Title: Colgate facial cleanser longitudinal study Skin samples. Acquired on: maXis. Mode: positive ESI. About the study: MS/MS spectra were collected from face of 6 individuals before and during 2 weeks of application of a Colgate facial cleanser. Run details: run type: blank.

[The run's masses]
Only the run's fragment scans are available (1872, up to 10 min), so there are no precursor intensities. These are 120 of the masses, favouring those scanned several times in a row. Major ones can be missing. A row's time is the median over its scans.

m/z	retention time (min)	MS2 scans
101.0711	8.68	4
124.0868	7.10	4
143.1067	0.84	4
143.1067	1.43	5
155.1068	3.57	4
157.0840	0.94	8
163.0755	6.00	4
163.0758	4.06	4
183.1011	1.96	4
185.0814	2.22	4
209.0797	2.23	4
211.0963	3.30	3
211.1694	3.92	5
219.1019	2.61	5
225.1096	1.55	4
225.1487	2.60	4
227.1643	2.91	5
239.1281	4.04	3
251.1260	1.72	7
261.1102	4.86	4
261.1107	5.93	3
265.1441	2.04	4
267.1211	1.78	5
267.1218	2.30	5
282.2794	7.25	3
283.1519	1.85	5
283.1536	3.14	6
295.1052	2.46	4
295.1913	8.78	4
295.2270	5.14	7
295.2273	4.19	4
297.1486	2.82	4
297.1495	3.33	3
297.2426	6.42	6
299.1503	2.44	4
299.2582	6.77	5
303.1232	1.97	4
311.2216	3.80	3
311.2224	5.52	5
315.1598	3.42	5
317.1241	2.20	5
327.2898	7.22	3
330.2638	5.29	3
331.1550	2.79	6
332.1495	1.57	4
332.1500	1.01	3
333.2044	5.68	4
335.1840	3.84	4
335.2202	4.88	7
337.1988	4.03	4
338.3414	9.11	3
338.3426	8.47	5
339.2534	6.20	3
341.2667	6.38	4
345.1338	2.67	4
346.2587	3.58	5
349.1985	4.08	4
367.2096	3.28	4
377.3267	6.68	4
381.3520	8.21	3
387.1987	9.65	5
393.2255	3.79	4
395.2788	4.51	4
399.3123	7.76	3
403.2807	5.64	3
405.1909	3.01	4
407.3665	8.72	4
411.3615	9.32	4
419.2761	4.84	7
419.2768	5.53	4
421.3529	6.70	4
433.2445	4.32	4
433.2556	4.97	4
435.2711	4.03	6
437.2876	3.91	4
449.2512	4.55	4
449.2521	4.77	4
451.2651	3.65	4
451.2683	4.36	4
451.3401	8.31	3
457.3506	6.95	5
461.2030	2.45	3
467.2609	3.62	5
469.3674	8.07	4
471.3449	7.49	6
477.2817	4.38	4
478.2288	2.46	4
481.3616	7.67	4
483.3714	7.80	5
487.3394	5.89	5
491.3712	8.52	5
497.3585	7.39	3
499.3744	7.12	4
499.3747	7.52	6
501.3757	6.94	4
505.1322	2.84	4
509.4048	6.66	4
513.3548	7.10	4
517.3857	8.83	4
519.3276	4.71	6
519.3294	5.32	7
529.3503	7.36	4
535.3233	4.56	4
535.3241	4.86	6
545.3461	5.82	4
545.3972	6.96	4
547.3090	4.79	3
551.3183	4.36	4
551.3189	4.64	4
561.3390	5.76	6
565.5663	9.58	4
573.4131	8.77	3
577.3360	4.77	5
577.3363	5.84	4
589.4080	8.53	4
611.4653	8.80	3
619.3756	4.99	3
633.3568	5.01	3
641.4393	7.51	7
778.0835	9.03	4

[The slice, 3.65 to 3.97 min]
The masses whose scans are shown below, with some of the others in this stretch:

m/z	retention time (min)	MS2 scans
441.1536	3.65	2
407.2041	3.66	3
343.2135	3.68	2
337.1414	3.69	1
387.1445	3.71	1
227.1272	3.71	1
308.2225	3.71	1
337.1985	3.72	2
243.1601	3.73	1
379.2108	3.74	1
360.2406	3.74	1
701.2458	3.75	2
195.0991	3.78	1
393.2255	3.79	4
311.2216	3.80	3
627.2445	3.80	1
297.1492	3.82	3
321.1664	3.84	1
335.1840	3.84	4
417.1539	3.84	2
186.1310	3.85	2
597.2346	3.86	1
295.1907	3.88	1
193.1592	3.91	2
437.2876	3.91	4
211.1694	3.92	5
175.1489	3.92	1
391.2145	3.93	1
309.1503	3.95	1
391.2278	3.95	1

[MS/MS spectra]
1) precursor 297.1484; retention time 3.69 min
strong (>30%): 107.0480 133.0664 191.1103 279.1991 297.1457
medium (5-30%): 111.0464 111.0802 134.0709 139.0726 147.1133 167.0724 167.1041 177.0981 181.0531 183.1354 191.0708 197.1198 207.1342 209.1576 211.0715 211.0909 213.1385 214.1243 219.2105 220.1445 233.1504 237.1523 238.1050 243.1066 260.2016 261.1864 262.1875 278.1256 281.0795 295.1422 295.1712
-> Best ion formula, uncertain: C19H21O3+. A better scan would help confirm this. Some main peaks are unassigned, so the spectrum may be mixed.

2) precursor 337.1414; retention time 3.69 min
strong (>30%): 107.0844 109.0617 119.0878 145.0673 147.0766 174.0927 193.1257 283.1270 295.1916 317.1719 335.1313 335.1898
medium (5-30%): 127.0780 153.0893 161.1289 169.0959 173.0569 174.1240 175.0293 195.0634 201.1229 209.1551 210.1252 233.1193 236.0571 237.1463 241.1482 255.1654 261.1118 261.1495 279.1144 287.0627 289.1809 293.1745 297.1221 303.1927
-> The ion is C19H22NaO4+. Another ion of the same compound would help confirm this.

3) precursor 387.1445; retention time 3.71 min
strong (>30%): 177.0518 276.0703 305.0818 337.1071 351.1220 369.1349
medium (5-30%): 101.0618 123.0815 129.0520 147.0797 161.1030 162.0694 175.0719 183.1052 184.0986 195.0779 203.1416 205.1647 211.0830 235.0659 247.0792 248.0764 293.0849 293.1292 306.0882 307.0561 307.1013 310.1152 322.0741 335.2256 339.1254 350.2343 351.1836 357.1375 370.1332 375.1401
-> Best ion formula, uncertain: C21H23O7+. A better scan would help confirm this. Some main peaks are unassigned, so the spectrum may be mixed.

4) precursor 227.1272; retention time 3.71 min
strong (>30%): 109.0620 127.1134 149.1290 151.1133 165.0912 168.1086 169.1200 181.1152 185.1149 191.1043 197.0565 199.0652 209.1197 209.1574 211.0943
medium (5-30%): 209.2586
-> The ion is C12H19O4+. A better scan would help confirm this. Some main peaks are unassigned, so the spectrum may be mixed.

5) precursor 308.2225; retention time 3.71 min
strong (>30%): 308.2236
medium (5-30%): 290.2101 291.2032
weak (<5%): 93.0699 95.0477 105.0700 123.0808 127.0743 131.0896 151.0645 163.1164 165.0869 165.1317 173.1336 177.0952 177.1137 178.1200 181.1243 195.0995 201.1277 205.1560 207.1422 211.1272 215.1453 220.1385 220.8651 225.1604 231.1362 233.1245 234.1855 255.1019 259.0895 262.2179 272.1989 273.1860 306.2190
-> Likely formula C18H29NO3 ([M+H]+, ion C18H30NO3+).

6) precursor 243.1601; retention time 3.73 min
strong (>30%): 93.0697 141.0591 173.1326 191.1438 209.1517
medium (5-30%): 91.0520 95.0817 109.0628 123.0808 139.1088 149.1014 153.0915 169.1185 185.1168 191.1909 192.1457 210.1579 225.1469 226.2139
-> Best ion formula, uncertain: C13H23O4+. A better scan would help confirm this.

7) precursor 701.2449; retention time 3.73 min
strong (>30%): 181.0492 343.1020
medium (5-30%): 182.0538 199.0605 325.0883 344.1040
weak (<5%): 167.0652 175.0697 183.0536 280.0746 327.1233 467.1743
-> Best ion formula, uncertain: C35H41O15+.
Peak assignments:
  343.1020 C15H19O9+
  199.0605 C9H11O5+
  181.0492 C9H9O4+

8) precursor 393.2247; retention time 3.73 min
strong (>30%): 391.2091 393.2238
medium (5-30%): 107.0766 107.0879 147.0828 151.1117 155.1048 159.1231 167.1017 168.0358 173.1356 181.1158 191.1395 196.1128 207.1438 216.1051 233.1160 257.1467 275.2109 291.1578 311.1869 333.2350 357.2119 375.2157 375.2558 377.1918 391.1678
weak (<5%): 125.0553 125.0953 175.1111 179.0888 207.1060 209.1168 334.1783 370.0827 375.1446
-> Best ion formula, uncertain: C20H34NaO6+. A better scan would help confirm this.

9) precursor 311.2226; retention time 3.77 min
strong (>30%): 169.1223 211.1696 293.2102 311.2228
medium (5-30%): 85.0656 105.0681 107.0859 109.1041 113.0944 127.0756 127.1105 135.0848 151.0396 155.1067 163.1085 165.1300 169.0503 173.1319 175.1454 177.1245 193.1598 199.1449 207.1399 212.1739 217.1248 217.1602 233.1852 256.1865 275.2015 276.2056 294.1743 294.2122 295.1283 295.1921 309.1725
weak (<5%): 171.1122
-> The ion is C18H31O4+.
Peak assignments:
  311.2228 C18H31O4+ (precursor)
  295.1921 C17H27O4+ (loss of CH4)
  293.2102 C18H29O3+ (loss of H2O)
  275.2015 C18H27O2+ (loss of 2 H2O)
  211.1696 C13H23O2+ (loss of C5H8O2)
  193.1598 C13H21O+ (loss of C5H10O3)
  169.1223 C10H17O2+ (loss of C8H14O2)
  169.0503 C8H9O4+ (loss of C10H22)
  155.1067 C9H15O2+ (loss of C9H16O2)
  151.0396 C8H7O3+
  127.1105 C8H15O+ (loss of C10H16O3)
  127.0756 C7H11O2+ (loss of C11H20O2)
  107.0859 C8H11+
  85.0656 C5H9O+

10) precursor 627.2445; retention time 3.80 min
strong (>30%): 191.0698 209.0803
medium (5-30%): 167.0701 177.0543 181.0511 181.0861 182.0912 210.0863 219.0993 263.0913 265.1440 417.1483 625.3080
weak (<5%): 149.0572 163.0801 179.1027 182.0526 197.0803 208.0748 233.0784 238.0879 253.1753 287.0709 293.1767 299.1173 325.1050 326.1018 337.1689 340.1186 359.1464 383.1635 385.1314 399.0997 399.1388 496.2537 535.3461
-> Best ion formula, uncertain: C31H40NaO12+. A better scan would help confirm this.
Peak assignments:
  417.1483 C20H26NaO8+
  293.1767 C17H25O4+
  265.1440 C15H21O4+
  263.0913 C14H15O5+
  233.0784 C11H14NaO4+
  219.0993 C11H16NaO3+
  209.0803 C11H13O4+
  197.0803 C10H13O4+
  191.0698 C11H11O3+
  181.0861 C10H13O3+
  177.0543 C10H9O3+
  167.0701 C9H11O3+
  149.0572 C7H10NaO2+

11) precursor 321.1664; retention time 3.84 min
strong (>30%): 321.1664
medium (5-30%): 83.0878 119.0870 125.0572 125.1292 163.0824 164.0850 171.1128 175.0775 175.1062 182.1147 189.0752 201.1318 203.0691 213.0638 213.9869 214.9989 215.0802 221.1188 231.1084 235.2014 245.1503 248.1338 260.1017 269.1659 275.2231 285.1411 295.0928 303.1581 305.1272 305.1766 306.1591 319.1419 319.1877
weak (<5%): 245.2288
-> Best ion formula, uncertain: C16H26NaO5+. Another ion of the same compound would help confirm this.

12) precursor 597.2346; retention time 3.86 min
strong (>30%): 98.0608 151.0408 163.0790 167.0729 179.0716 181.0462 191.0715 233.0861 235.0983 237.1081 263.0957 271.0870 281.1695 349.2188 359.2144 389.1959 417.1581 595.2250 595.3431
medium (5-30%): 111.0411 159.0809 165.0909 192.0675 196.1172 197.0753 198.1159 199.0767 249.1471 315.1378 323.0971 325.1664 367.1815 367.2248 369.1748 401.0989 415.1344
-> Best ion formula, uncertain: C32H37O11+. A better scan would help confirm this. Some main peaks are unassigned, so the spectrum may be mixed.

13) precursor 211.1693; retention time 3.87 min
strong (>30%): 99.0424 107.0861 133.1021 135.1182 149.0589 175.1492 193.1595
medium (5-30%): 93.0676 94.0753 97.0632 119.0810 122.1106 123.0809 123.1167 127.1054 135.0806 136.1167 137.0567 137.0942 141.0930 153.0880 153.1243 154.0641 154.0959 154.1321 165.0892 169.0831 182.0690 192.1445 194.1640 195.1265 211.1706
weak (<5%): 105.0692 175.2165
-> The ion is C13H23O2+.
Peak assignments:
  211.1706 C13H23O2+ (precursor)
  193.1595 C13H21O+ (loss of H2O)
  175.1492 C13H19+ (loss of 2 H2O)
  133.1021 C10H13+
  123.1167 C9H15+ (loss of C4H8O2)
  123.0809 C8H11O+ (loss of C5H12O)
  107.0861 C8H11+ (loss of C5H12O2)
  105.0692 C8H9+

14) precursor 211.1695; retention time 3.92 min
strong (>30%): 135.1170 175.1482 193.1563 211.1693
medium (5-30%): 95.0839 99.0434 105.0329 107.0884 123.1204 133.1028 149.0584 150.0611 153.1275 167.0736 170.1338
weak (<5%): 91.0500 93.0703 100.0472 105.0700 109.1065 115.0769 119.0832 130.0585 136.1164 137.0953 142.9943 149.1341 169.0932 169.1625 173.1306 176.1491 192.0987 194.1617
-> Likely formula C13H22O2 ([M+H]+, ion C13H23O2+).
Peak assignments:
  211.1693 C13H23O2+ (precursor)
  175.1482 C13H19+ (loss of 2 H2O)
  153.1275 C10H17O+ (loss of C3H6O)
  137.0953 C9H13O+ (loss of C4H10O)
  135.1170 C10H15+ (loss of C3H8O2)
  99.0434 C5H7O2+ (loss of C8H16)

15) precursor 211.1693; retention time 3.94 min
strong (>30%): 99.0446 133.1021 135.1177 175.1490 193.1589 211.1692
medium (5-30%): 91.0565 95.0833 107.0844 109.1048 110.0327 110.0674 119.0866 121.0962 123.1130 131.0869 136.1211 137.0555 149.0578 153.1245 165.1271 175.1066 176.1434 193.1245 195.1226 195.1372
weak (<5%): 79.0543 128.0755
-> The ion is C13H23O2+.
Peak assignments:
  211.1692 C13H23O2+ (precursor)
  195.1372 C12H19O2+ (loss of CH4)
  193.1589 C13H21O+ (loss of H2O)
  175.1490 C13H19+ (loss of 2 H2O)
  165.1271 C11H17O+ (loss of C2H6O)
  135.1177 C10H15+ (loss of C3H8O2)
  133.1021 C10H13+
  107.0844 C8H11+ (loss of C5H12O2)
  99.0446 C5H7O2+ (loss of C8H16)

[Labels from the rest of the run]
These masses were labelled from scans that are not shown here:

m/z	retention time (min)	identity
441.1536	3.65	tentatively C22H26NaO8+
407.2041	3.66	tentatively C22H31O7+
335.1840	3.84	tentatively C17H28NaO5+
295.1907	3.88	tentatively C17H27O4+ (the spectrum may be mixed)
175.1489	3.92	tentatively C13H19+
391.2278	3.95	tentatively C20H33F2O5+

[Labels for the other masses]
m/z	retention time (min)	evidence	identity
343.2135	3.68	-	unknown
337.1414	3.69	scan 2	probably C19H22NaO4+
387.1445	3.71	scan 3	tentatively C21H23O7+ (the spectrum may be mixed)
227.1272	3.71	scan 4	probably C12H19O4+ (the spectrum may be mixed)
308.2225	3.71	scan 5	probably C18H29NO3 [M+H]+
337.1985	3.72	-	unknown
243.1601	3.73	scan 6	tentatively C13H23O4+
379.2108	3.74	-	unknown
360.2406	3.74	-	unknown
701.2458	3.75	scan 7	tentatively C35H41O15+
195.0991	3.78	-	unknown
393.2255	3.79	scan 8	tentatively C20H34NaO6+
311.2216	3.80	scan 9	C18H31O4+
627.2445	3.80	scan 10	tentatively C31H40NaO12+
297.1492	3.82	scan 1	tentatively C19H21O3+ (the spectrum may be mixed)
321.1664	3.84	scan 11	tentatively C16H26NaO5+
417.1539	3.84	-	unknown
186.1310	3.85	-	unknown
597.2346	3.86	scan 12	tentatively C32H37O11+ (the spectrum may be mixed)
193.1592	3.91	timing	probably [M+H-H2O]+ of the molecule that gives 211.1694 (C13H22O2)
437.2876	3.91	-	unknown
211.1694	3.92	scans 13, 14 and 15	probably C13H22O2 [M+H]+
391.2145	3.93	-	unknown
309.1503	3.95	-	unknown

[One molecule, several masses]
- At 3.92 min, 2 masses probably come from one molecule, C13H22O2: 211.1694 [M+H]+ and 193.1592 [M+H-H2O]+.